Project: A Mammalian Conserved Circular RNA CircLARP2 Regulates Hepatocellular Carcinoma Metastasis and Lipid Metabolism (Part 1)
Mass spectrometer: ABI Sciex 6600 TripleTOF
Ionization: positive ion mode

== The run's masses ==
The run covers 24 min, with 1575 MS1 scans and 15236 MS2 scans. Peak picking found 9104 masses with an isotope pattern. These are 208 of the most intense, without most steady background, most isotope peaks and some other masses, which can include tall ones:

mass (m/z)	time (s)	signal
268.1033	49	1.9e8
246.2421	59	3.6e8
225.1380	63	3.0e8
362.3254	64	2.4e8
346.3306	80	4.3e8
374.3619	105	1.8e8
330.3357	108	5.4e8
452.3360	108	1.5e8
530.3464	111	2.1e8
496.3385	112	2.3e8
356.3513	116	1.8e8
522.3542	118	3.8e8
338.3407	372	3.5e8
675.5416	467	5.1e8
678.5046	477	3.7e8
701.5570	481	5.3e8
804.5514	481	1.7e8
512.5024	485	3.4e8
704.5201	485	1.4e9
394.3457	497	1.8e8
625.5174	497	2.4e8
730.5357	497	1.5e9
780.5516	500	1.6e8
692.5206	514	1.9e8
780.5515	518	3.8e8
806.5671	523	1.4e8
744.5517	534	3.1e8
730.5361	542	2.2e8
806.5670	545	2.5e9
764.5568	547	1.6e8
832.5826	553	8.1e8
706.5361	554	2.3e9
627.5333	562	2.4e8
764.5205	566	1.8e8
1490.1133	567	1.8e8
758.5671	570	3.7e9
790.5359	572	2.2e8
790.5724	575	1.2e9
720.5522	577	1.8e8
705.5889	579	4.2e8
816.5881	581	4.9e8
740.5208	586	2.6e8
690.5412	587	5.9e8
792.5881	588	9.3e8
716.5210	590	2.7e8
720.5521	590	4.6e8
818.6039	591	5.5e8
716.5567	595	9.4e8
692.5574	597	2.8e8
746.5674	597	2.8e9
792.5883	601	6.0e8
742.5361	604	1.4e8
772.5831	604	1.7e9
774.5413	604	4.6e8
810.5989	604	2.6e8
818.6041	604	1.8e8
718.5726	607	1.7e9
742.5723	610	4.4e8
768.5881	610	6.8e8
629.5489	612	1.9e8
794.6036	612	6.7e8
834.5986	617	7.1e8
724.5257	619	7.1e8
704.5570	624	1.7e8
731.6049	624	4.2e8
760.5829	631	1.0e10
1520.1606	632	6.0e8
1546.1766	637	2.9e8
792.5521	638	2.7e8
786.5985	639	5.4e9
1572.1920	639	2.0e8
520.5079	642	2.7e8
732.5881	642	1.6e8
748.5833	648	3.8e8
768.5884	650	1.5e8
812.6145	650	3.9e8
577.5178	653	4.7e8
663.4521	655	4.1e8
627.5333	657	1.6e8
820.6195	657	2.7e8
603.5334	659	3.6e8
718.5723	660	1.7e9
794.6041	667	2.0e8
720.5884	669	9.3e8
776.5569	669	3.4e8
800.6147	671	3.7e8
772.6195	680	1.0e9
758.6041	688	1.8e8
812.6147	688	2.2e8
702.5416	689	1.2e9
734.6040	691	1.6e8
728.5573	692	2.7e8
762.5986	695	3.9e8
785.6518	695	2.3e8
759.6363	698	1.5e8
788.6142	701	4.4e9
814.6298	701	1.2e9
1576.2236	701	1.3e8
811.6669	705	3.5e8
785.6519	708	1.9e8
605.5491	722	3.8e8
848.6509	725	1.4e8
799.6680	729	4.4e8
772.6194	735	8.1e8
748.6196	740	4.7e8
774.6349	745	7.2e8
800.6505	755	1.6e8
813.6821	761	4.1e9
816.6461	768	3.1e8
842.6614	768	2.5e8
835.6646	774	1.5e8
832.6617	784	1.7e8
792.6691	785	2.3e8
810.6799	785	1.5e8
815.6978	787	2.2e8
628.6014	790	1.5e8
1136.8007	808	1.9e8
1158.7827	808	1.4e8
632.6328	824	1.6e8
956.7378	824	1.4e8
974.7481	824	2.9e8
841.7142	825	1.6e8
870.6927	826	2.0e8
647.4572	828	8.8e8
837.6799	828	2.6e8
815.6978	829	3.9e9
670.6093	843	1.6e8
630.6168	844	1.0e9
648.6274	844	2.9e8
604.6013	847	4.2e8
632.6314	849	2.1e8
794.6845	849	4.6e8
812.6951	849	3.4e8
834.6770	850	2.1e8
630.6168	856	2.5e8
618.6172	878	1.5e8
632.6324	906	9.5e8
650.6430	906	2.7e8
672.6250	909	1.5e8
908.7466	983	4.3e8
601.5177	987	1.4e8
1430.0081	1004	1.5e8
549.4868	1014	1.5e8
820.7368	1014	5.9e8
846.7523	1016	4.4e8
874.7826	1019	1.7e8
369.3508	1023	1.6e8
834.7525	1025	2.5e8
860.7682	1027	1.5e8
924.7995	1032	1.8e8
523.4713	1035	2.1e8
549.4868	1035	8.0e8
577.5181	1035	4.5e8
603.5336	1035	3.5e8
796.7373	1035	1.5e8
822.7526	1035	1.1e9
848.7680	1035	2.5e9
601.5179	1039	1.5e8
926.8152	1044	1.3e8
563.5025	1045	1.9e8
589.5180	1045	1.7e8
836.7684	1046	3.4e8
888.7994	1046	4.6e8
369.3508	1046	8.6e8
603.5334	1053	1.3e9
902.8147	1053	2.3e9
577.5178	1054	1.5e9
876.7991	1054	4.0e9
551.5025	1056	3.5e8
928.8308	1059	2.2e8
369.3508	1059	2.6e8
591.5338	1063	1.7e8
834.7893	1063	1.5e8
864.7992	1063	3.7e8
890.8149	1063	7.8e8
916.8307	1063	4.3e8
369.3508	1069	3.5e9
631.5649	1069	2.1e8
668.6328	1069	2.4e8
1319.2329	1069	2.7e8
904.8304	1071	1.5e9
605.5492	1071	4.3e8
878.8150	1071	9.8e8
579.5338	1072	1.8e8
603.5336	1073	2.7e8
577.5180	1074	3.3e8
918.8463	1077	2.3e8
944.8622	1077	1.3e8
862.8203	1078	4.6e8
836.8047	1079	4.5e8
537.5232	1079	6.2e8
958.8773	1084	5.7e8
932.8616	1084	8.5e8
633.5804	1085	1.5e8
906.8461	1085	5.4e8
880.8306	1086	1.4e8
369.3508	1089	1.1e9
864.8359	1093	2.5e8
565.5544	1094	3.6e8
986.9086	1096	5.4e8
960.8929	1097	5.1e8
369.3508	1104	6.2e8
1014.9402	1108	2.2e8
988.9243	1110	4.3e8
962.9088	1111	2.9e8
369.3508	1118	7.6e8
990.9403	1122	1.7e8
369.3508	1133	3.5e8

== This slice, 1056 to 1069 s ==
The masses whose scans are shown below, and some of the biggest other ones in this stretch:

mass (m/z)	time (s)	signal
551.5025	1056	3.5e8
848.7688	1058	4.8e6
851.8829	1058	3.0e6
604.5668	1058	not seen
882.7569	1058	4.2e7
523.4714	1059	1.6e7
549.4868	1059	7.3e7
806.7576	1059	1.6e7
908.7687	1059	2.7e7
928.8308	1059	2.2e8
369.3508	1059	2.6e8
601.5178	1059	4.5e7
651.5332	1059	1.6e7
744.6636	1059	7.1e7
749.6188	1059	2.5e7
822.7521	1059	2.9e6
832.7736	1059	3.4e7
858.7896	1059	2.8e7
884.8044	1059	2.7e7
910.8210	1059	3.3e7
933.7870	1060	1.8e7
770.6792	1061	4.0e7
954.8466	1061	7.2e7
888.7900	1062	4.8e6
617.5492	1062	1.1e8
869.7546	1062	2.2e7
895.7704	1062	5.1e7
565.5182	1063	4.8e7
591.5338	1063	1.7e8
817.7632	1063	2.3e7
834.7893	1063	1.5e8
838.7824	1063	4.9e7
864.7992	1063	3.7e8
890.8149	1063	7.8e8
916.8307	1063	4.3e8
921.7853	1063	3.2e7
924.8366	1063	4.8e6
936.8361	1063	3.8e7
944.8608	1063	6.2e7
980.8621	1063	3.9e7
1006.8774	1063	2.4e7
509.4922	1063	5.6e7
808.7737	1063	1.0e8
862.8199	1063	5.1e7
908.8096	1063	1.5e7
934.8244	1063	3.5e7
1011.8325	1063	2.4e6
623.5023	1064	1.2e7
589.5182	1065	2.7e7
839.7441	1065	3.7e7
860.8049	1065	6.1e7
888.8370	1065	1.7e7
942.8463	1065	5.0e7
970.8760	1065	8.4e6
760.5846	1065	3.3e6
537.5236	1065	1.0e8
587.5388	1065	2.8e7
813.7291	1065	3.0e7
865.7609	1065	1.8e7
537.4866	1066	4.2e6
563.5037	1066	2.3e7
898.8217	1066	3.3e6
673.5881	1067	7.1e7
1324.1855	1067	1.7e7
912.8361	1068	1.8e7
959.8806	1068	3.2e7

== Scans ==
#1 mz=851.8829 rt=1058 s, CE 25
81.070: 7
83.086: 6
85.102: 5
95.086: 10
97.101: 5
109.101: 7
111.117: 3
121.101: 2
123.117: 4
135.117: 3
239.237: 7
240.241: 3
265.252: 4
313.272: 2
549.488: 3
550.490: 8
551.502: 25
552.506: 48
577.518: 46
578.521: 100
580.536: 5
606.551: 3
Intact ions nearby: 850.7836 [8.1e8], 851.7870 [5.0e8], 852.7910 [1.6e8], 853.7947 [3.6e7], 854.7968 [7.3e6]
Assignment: Low-mass fragments fit 109.101 C8H13+, 97.101 C7H13+, 95.086 C7H11+, 83.086 C6H11+, 81.070 C6H9+. The spectrum may be mixed.

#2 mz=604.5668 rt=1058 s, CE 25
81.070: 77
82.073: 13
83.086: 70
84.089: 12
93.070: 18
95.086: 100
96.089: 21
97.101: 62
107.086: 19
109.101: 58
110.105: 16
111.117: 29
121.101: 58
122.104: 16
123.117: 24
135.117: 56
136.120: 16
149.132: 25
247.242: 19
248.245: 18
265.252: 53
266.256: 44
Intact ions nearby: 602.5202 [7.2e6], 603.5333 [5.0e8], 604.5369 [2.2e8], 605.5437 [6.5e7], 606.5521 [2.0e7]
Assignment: Low-mass fragments fit 149.132 C11H17+, 135.117 C10H15+, 123.117 C9H15+, 121.101 C9H13+, 111.117 C8H15+, 109.101 C8H13+, 107.086 C8H11+, 97.101 C7H13+, 95.086 C7H11+, 93.070 C7H9+, 83.086 C6H11+, 81.070 C6H9+. Formula candidates: C39H74NO3+, score 0.27.

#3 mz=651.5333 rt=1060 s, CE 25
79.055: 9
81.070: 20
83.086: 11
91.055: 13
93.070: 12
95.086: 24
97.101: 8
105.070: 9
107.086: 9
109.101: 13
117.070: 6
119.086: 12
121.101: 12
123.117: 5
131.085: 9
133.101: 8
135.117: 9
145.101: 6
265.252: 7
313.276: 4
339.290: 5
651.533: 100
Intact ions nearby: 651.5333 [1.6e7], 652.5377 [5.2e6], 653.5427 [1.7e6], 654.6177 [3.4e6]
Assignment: C43H71O4+; most likely C43H72O5 as [M+H-H2O]+. No structure assigned.
Peak formulas, by exact mass: 79.055: C6H7+; 81.070: C6H9+; 83.086: C6H11+; 91.055: C7H7+; 93.070: C7H9+; 95.086: C7H11+; 97.101: C7H13+; 105.070: C8H9+; 107.086: C8H11+; 109.101: C8H13+; 117.070: C9H9+; 119.086: C9H11+; 121.101: C9H13+; 123.117: C9H15+; 131.085: C10H11+; 133.101: C10H13+; 135.117: C10H15+; 145.101: C11H13+; 339.290: C21H39O3+; 651.533: C43H71O4+ precursor

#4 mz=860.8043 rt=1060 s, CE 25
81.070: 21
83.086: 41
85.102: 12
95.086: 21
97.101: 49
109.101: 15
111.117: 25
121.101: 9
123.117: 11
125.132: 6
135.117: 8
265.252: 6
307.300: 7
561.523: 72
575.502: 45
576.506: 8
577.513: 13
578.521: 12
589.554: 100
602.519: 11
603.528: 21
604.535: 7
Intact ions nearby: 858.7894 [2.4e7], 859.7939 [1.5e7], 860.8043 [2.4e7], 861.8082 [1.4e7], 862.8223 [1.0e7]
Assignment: Ion formula probably C55H106NO5+.
Peak formulas, by exact mass: 81.070: C6H9+; 83.086: C6H11+; 85.102: C6H13+; 95.086: C7H11+; 97.101: C7H13+; 109.101: C8H13+; 111.117: C8H15+; 121.101: C9H13+; 123.117: C9H15+; 125.132: C9H17+; 135.117: C10H15+; 265.252: C18H33O+; 307.300: C21H39O+; 561.523: C37H69O3+; 589.554: C39H73O3+

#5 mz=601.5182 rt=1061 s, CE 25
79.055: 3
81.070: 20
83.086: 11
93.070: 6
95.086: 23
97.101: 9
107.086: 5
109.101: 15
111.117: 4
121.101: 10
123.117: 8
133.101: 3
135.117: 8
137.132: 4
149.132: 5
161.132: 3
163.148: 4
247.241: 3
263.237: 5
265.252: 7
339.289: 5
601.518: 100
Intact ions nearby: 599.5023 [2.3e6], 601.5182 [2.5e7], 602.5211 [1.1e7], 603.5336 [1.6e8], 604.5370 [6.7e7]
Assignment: Ion formula C39H69O4+; adduct and structure open. Class: Glycerolipids.
Peak formulas, by exact mass: 79.055: C6H7+; 81.070: C6H9+; 83.086: C6H11+; 93.070: C7H9+; 95.086: C7H11+; 97.101: C7H13+; 107.086: C8H11+; 109.101: C8H13+; 111.117: C8H15+; 121.101: C9H13+; 123.117: C9H15+; 133.101: C10H13+; 135.117: C10H15+; 137.132: C10H17+; 149.132: C11H17+; 161.132: C12H17+; 163.148: C12H19+; 263.237: C18H31O+; 265.252: C18H33O+; 339.289: C21H39O3+; 601.518: C39H69O4+ precursor

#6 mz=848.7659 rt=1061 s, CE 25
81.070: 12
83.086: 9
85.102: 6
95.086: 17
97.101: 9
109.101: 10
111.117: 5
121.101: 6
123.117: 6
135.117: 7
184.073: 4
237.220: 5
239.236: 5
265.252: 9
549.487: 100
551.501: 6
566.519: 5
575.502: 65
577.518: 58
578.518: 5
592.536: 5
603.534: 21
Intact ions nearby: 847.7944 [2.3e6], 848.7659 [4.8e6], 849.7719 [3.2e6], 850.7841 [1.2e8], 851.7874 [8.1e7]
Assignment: Level 3: TG 50:2 | C53H98O6 | [M+NH4]+. Sum composition; the individual chains are not resolved.
Peak formulas, by exact mass: 81.070: C6H9+; 83.086: C6H11+; 85.102: C6H13+; 95.086: C7H11+; 97.101: C7H13+; 109.101: C8H13+; 111.117: C8H15+; 121.101: C9H13+; 123.117: C9H15+; 135.117: C10H15+; 549.487: C35H65O4+; 575.502: C37H67O4+; 577.518: C37H69O4+; 603.534: C39H71O4+

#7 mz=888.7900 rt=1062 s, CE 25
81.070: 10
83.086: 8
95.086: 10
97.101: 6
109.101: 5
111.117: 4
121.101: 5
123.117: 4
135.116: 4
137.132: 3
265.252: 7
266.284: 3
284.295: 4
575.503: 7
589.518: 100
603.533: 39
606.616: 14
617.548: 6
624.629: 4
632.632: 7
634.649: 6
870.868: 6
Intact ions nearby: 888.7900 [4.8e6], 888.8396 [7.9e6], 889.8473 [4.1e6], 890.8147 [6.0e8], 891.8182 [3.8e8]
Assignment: Low-mass fragments fit 109.101 C8H13+, 97.101 C7H13+, 95.086 C7H11+, 83.086 C6H11+, 81.070 C6H9+. The spectrum may be mixed.

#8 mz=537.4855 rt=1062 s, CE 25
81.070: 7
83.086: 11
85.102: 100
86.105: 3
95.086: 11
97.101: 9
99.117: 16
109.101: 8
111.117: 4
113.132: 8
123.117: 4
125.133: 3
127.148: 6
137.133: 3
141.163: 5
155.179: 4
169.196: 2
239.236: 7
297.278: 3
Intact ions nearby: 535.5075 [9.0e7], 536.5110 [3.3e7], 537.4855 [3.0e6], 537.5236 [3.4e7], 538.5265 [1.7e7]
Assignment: Ion formula C34H65O4+; adduct and structure open.
Peak formulas, by exact mass: 81.070: C6H9+; 83.086: C6H11+; 85.102: C6H13+; 95.086: C7H11+; 97.101: C7H13+; 99.117: C7H15+; 109.101: C8H13+; 111.117: C8H15+; 113.132: C8H17+; 123.117: C9H15+; 127.148: C9H19+; 141.163: C10H21+

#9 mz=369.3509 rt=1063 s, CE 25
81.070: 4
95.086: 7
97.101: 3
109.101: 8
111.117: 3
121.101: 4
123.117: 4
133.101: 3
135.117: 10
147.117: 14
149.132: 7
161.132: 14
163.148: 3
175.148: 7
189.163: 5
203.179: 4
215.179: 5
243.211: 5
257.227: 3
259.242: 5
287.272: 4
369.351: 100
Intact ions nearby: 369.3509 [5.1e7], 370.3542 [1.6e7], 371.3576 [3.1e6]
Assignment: Ion formula C27H45+; adduct and structure open. Class: Steroids and steroid derivatives. May be an in-source fragment.
Peak formulas, by exact mass: 81.070: C6H9+; 95.086: C7H11+; 97.101: C7H13+; 109.101: C8H13+; 111.117: C8H15+; 121.101: C9H13+; 123.117: C9H15+; 133.101: C10H13+; 135.117: C10H15+; 147.117: C11H15+; 149.132: C11H17+; 161.132: C12H17+; 163.148: C12H19+; 175.148: C13H19+; 189.163: C14H21+; 203.179: C15H23+; 215.179: C16H23+; 243.211: C18H27+; 257.227: C19H29+; 259.242: C19H31+; 369.351: C27H45+ precursor

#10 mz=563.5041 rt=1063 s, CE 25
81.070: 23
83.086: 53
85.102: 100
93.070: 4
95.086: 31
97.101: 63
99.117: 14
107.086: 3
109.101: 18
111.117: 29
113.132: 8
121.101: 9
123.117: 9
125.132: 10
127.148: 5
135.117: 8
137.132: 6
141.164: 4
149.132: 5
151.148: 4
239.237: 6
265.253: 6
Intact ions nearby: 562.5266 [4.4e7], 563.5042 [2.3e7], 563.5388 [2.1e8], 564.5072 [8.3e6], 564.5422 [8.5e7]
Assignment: C36H67O4+; most likely C36H68O5 as [M+H-H2O]+. No structure assigned. Class: Glycerolipids.
Peak formulas, by exact mass: 81.070: C6H9+; 83.086: C6H11+; 85.102: C6H13+; 95.086: C7H11+; 97.101: C7H13+; 99.117: C7H15+; 109.101: C8H13+; 111.117: C8H15+; 113.132: C8H17+; 121.101: C9H13+; 123.117: C9H15+; 125.132: C9H17+; 127.148: C9H19+; 135.117: C10H15+; 137.132: C10H17+; 149.132: C11H17+; 151.148: C11H19+; 239.237: C16H31O+; 265.253: C18H33O+

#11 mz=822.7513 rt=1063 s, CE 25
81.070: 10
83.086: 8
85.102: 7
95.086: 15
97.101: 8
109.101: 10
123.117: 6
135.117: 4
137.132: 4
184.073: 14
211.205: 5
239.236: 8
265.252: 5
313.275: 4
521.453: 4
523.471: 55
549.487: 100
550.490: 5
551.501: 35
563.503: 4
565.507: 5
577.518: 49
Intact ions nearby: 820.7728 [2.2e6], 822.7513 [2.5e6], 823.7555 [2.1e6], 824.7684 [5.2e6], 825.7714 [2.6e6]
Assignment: Lipid: TG 48:1 (C51H96O6, [M+NH4]+).
Peak formulas, by exact mass: 81.070: C6H9+; 83.086: C6H11+; 85.102: C6H13+; 95.086: C7H11+; 97.101: C7H13+; 109.101: C8H13+; 123.117: C9H15+; 135.117: C10H15+; 211.205: C14H27O+; 239.236: C16H31O+; 313.275: C19H37O3+; 523.471: C33H63O4+; 549.487: C35H65O4+; 577.518: C37H69O4+

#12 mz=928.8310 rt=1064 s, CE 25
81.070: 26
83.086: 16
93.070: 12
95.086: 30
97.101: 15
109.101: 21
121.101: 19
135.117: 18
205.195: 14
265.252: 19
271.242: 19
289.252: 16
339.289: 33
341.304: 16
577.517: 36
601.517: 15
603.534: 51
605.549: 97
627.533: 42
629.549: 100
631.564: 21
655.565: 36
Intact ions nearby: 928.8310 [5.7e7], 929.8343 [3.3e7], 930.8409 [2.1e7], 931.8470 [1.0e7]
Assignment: Level 3: TG 56:4 | C59H106O6 | [M+NH4]+.
Peak formulas, by exact mass: 81.070: C6H9+; 83.086: C6H11+; 93.070: C7H9+; 95.086: C7H11+; 97.101: C7H13+; 109.101: C8H13+; 121.101: C9H13+; 135.117: C10H15+; 205.195: C15H25+; 271.242: C20H31+; 289.252: C20H33O+; 339.289: C21H39O3+; 341.304: C21H41O3+; 603.534: C39H71O4+; 605.549: C39H73O4+; 627.533: C41H71O4+; 629.549: C41H73O4+; 655.565: C43H75O4+

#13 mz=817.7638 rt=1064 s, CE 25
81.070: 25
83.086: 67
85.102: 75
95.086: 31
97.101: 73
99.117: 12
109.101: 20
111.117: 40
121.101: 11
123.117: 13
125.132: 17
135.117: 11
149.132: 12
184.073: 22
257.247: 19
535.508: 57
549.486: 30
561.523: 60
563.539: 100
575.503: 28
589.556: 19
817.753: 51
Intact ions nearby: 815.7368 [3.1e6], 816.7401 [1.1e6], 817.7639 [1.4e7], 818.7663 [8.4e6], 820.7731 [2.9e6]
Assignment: Ion formula probably C53H101O5+.
Peak formulas, by exact mass: 81.070: C6H9+; 83.086: C6H11+; 85.102: C6H13+; 95.086: C7H11+; 97.101: C7H13+; 99.117: C7H15+; 109.101: C8H13+; 111.117: C8H15+; 121.101: C9H13+; 123.117: C9H15+; 125.132: C9H17+; 135.117: C10H15+; 149.132: C11H17+; 257.247: C16H33O2+; 535.508: C35H67O3+; 561.523: C37H69O3+; 563.539: C37H71O3+; 575.503: C37H67O4+; 589.556: C39H73O3+

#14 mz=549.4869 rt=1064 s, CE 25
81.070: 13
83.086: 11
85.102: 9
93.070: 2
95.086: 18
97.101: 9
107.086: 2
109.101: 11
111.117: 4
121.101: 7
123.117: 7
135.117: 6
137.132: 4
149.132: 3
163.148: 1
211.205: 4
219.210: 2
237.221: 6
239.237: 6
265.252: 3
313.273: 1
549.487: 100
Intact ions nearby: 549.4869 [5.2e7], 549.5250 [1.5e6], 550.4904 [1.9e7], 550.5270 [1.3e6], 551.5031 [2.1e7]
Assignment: Ion formula C35H65O4+; adduct and structure open. Class: Glycerolipids.
Peak formulas, by exact mass: 81.070: C6H9+; 83.086: C6H11+; 85.102: C6H13+; 93.070: C7H9+; 95.086: C7H11+; 97.101: C7H13+; 107.086: C8H11+; 109.101: C8H13+; 111.117: C8H15+; 121.101: C9H13+; 123.117: C9H15+; 135.117: C10H15+; 137.132: C10H17+; 149.132: C11H17+; 163.148: C12H19+; 211.205: C14H27O+; 219.210: C16H27+; 237.221: C16H29O+; 239.237: C16H31O+; 265.252: C18H33O+; 313.273: C19H37O3+; 549.487: C35H65O4+ precursor

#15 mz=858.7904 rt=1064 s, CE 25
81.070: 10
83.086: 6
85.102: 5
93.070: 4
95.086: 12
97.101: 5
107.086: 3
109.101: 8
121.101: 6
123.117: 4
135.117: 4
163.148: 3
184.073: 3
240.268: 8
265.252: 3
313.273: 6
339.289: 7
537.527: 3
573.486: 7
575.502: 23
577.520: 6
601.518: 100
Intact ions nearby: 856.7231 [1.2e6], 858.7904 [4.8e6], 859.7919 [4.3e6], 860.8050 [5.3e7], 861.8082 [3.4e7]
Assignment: C55H104NO5+; most likely C55H100O5 as [M+NH4]+. No structure assigned.
Peak formulas, by exact mass: 81.070: C6H9+; 83.086: C6H11+; 85.102: C6H13+; 93.070: C7H9+; 95.086: C7H11+; 97.101: C7H13+; 109.101: C8H13+; 121.101: C9H13+; 135.117: C10H15+; 240.268: C16H34N+; 313.273: C19H37O3+; 339.289: C21H39O3+; 575.502: C37H67O4+; 577.520: C37H69O4+; 601.518: C39H69O4+

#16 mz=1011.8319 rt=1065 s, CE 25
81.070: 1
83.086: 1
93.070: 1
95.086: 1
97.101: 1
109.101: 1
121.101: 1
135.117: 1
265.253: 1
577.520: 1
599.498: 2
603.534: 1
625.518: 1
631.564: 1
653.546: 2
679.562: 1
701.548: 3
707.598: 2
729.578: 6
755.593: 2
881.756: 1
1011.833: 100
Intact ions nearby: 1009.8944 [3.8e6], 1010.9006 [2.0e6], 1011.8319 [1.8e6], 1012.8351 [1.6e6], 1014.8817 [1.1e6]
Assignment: C65H112NaO6+; most likely C65H112O6 as [M+Na]+. No structure assigned.
Peak formulas, by exact mass: 81.070: C6H9+; 83.086: C6H11+; 93.070: C7H9+; 95.086: C7H11+; 97.101: C7H13+; 109.101: C8H13+; 121.101: C9H13+; 135.117: C10H15+; 265.253: C18H33O+; 577.520: C37H69O4+; 631.564: C39H76NaO4+; 653.546: C41H74NaO4+; 701.548: C45H74NaO4+; 707.598: C47H79O4+; 729.578: C47H78NaO4+; 881.756: C55H102NaO6+; 1011.833: C65H112NaO6+ precursor

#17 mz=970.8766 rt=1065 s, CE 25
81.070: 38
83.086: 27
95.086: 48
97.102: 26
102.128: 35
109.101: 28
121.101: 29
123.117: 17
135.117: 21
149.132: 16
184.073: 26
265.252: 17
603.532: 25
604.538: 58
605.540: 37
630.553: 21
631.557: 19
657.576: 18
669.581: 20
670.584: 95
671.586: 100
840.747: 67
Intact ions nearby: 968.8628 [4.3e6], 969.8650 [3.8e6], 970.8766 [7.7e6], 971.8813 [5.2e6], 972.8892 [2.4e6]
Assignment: Ion formula C62H116NO6+; adduct and structure open. Class: Glycerolipids.
Peak formulas, by exact mass: 81.070: C6H9+; 83.086: C6H11+; 95.086: C7H11+; 97.102: C7H13+; 109.101: C8H13+; 121.101: C9H13+; 123.117: C9H15+; 135.117: C10H15+; 149.132: C11H17+; 265.252: C18H33O+; 669.581: C44H77O4+; 671.586: C43H77NO4+•; 840.747: C54H98NO5+

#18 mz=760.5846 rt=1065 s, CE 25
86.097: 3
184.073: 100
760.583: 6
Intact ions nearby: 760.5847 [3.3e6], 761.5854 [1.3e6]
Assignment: C42H83NO8P+; most likely C42H82NO8P as [M+H]+. No structure assigned. Class: Glycerophospholipids.
Peak formulas, by exact mass: 184.073: C5H15NO4P+; 760.583: C42H83NO8P+ precursor

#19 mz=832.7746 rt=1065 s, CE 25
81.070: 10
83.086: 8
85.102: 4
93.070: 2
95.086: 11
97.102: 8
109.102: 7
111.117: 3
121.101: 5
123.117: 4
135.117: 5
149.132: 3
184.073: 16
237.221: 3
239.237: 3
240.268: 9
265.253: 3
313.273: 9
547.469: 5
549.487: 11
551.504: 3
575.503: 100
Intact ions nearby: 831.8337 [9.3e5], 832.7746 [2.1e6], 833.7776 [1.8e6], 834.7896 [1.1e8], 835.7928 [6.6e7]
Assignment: C53H102NO5+; most likely C53H98O5 as [M+NH4]+. No structure assigned. Class: Glycerolipids.
Peak formulas, by exact mass: 81.070: C6H9+; 83.086: C6H11+; 95.086: C7H11+; 97.102: C7H13+; 109.102: C8H13+; 121.101: C9H13+; 123.117: C9H15+; 135.117: C10H15+; 240.268: C16H34N+; 549.487: C35H65O4+; 575.503: C37H67O4+

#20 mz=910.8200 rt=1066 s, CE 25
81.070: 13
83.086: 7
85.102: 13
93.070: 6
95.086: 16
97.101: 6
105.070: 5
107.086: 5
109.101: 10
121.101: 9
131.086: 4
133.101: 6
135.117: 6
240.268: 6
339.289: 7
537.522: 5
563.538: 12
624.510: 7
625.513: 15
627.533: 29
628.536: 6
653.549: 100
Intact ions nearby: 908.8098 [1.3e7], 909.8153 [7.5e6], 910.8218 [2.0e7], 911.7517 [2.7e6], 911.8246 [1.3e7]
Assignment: C59H108NO5+; most likely C59H104O5 as [M+NH4]+. No structure assigned. Class: Glycerolipids.
Peak formulas, by exact mass: 81.070: C6H9+; 83.086: C6H11+; 85.102: C6H13+; 93.070: C7H9+; 95.086: C7H11+; 97.101: C7H13+; 105.070: C8H9+; 107.086: C8H11+; 109.101: C8H13+; 121.101: C9H13+; 131.086: C10H11+; 133.101: C10H13+; 135.117: C10H15+; 240.268: C16H34N+; 339.289: C21H39O3+; 653.549: C43H73O4+

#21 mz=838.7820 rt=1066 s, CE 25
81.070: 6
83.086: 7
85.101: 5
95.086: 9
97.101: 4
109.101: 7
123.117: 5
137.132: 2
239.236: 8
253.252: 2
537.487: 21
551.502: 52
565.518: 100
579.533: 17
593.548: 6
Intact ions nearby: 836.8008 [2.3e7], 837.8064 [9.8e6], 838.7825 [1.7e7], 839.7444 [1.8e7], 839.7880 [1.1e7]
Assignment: triacylglycerol; TG 49:0; C52H100O6; [M+NH4]+.
Peak formulas, by exact mass: 81.070: C6H9+; 83.086: C6H11+; 85.101: C6H13+; 95.086: C7H11+; 97.101: C7H13+; 109.101: C8H13+; 123.117: C9H15+; 537.487: C34H65O4+; 551.502: C35H67O4+; 565.518: C36H69O4+

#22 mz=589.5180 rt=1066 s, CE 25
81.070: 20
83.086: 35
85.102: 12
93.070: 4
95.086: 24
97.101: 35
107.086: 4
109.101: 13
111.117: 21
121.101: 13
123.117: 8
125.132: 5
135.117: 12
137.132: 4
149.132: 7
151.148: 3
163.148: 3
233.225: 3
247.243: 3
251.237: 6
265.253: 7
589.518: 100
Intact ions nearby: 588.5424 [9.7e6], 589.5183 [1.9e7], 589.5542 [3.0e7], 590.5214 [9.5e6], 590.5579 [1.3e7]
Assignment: Ion formula probably C38H69O4+. The spectrum may be mixed.
Peak formulas, by exact mass: 81.070: C6H9+; 83.086: C6H11+; 85.102: C6H13+; 93.070: C7H9+; 95.086: C7H11+; 97.101: C7H13+; 107.086: C8H11+; 109.101: C8H13+; 111.117: C8H15+; 121.101: C9H13+; 123.117: C9H15+; 125.132: C9H17+; 135.117: C10H15+; 137.132: C10H17+; 149.132: C11H17+; 151.148: C11H19+; 163.148: C12H19+; 247.243: C18H31+; 251.237: C17H31O+; 265.253: C18H33O+; 589.518: C38H69O4+ precursor

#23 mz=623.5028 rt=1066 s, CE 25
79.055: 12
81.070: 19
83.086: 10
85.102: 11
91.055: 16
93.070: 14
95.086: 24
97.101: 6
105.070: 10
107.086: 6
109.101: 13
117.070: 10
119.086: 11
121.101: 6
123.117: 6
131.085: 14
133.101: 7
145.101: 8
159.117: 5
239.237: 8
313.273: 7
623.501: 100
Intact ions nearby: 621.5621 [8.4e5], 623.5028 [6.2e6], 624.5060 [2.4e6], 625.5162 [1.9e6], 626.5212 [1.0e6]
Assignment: C41H67O4+; most likely C41H68O5 as [M+H-H2O]+. No structure assigned. Class: Glycerolipids.
Peak formulas, by exact mass: 79.055: C6H7+; 81.070: C6H9+; 83.086: C6H11+; 85.102: C6H13+; 91.055: C7H7+; 93.070: C7H9+; 95.086: C7H11+; 97.101: C7H13+; 105.070: C8H9+; 107.086: C8H11+; 109.101: C8H13+; 117.070: C9H9+; 119.086: C9H11+; 121.101: C9H13+; 123.117: C9H15+; 131.085: C10H11+; 133.101: C10H13+; 145.101: C11H13+; 159.117: C12H15+; 239.237: C16H31O+; 313.273: C19H37O3+; 623.501: C41H67O4+ precursor

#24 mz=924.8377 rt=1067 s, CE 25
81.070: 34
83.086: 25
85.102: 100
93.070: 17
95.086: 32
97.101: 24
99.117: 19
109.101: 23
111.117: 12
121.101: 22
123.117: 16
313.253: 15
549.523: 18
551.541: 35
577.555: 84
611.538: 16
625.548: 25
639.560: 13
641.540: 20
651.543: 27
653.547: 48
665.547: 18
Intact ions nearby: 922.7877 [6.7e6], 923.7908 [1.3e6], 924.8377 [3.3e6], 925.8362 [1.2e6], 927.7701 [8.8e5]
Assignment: Low-mass fragments fit 123.117 C9H15+, 121.101 C9H13+, 111.117 C8H15+, 109.101 C8H13+, 99.117 C7H15+, 97.101 C7H13+, 95.086 C7H11+, 93.070 C7H9+, 85.102 C6H13+, 83.086 C6H11+, 81.070 C6H9+. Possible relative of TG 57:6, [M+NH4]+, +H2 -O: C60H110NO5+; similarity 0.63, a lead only.

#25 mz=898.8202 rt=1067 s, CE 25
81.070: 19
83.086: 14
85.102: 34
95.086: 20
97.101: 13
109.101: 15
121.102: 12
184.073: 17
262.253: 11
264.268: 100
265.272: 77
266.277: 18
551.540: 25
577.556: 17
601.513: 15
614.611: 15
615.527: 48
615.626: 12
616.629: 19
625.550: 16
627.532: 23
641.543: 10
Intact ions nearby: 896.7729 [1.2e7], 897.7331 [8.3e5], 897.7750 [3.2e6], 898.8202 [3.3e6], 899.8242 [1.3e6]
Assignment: Ion formula probably C58H108NO5+. Another ion of the same compound would help confirm this.
Peak formulas, by exact mass: 81.070: C6H9+; 83.086: C6H11+; 85.102: C6H13+; 95.086: C7H11+; 97.101: C7H13+; 109.101: C8H13+; 121.102: C9H13+; 262.253: C18H32N+; 264.268: C18H34N+; 551.540: C36H71O3+; 577.556: C38H73O3+

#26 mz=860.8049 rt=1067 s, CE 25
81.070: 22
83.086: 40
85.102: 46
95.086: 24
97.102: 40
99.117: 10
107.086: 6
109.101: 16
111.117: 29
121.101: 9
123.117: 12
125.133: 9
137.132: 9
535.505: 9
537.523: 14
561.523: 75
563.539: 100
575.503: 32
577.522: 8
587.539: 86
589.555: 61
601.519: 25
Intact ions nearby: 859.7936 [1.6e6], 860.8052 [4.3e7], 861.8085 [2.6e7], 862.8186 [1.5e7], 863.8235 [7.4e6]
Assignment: C55H106NO5+; most likely C55H102O5 as [M+NH4]+. No structure assigned. Class: Glycerolipids.
Peak formulas, by exact mass: 81.070: C6H9+; 83.086: C6H11+; 85.102: C6H13+; 95.086: C7H11+; 97.102: C7H13+; 99.117: C7H15+; 107.086: C8H11+; 109.101: C8H13+; 111.117: C8H15+; 121.101: C9H13+; 123.117: C9H15+; 125.133: C9H17+; 137.132: C10H17+; 537.523: C35H69O3+; 561.523: C37H69O3+; 563.539: C37H71O3+; 575.503: C37H67O4+; 587.539: C39H71O3+; 589.555: C39H73O3+

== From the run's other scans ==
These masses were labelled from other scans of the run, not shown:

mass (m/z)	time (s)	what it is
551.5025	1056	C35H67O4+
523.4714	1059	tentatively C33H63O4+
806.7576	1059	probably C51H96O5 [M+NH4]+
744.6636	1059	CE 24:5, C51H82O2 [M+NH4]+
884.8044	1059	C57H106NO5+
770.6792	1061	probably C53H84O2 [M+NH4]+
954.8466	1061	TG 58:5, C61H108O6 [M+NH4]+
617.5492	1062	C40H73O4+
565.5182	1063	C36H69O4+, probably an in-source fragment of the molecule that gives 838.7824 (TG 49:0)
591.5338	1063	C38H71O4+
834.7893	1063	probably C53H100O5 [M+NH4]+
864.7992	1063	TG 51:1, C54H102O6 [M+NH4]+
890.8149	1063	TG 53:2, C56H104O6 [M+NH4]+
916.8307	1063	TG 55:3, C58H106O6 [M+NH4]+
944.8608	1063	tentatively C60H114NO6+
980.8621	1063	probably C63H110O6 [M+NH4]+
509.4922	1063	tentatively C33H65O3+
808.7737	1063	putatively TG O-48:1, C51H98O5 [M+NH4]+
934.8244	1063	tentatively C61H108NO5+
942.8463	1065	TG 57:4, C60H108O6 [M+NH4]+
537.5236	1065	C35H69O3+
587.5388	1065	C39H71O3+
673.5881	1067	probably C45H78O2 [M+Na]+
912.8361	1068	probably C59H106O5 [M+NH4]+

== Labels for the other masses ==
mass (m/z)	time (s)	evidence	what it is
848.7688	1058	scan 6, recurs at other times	TG 50:2, C53H98O6 [M+NH4]+ (perhaps background, or a peak's tail)
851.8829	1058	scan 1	unknown
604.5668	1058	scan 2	unknown
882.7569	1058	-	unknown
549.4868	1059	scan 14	C35H65O4+
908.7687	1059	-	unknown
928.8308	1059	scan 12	TG 56:4, C59H106O6 [M+NH4]+
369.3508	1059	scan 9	C27H45+
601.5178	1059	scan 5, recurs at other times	C39H69O4+ (perhaps background, or a peak's tail)
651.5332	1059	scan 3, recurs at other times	probably C43H72O5 [M+H-H2O]+ (perhaps background, or a peak's tail)
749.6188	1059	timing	probably [M+Na]+ of the molecule that gives 744.6636 (CE 24:5)
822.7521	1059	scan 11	TG 48:1, C51H96O6 [M+NH4]+
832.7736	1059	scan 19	probably C53H98O5 [M+NH4]+
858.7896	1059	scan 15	probably C55H100O5 [M+NH4]+
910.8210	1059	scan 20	probably C59H104O5 [M+NH4]+
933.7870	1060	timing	probably [M+Na]+ of the molecule that gives 928.8308 (TG 56:4)
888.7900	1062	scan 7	unknown
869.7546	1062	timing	probably [M+Na]+ of the molecule that gives 864.7992 (TG 51:1)
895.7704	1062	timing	probably [M+Na]+ of the molecule that gives 890.8149 (TG 53:2)
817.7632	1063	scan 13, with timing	probably [M+H]+ of the molecule that gives 834.7893 (C53H100O5)
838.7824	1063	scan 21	TG 49:0, C52H100O6 [M+NH4]+
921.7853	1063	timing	probably [M+Na]+ of the molecule that gives 916.8307 (TG 55:3)
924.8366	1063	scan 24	unknown
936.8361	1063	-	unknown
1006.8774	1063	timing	probably [M+NH4]+ of the molecule that gives 1011.8325 (C65H112O6)
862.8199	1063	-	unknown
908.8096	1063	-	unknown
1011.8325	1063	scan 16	probably C65H112O6 [M+Na]+
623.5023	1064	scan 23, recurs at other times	probably C41H68O5 [M+H-H2O]+ (perhaps background, or a peak's tail)
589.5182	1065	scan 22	tentatively C38H69O4+ (the spectrum may be mixed)
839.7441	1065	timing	probably [M+Na]+ of the molecule that gives 834.7893 (C53H100O5)
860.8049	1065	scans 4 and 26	probably C55H102O5 [M+NH4]+
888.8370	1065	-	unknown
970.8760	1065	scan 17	C62H116NO6+
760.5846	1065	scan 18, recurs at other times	probably C42H82NO8P [M+H]+ (perhaps background, or a peak's tail)
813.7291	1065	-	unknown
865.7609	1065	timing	probably [M+Na]+ of the molecule that gives 860.8049 (C55H102O5)
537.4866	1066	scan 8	C34H65O4+
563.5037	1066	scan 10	probably C36H68O5 [M+H-H2O]+
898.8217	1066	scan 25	tentatively C58H108NO5+
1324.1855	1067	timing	probably [2M+Na]+ of the molecule that gives 673.5881 (C45H78O2)
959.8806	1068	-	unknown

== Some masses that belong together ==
- At 1059 s, 2 masses probably come from one molecule, TG 56:4 (C59H106O6): 928.8308 [M+NH4]+ and 933.7870 [M+Na]+.
- At 1059 s, 2 masses probably come from one molecule, CE 24:5 (C51H82O2): 744.6636 [M+NH4]+ and 749.6188 [M+Na]+.
- At 1063 s, 2 masses probably come from one molecule, TG 49:0 (C52H100O6): 838.7824 [M+NH4]+ and 565.5182 fragment.
- At 1063 s, 2 masses probably come from one molecule, TG 53:2 (C56H104O6): 890.8149 [M+NH4]+ and 895.7704 [M+Na]+.
- At 1063 s, 2 masses probably come from one molecule, TG 55:3 (C58H106O6): 916.8307 [M+NH4]+ and 921.7853 [M+Na]+.
- At 1063 s, 2 masses probably come from one molecule, TG 51:1 (C54H102O6): 864.7992 [M+NH4]+ and 869.7546 [M+Na]+.
- At 1063 s, 3 masses probably come from one molecule, C53H100O5: 834.7893 [M+NH4]+, 817.7632 [M+H]+ and 839.7441 [M+Na]+.
- At 1063 s, 2 masses probably come from one molecule, C65H112O6: 1011.8325 [M+Na]+ and 1006.8774 [M+NH4]+.
- At 1065 s, 2 masses probably come from one molecule, C55H102O5: 860.8049 [M+NH4]+ and 865.7609 [M+Na]+.
- At 1067 s, 2 masses probably come from one molecule, C45H78O2: 673.5881 [M+Na]+ and 1324.1855 [2M+Na]+.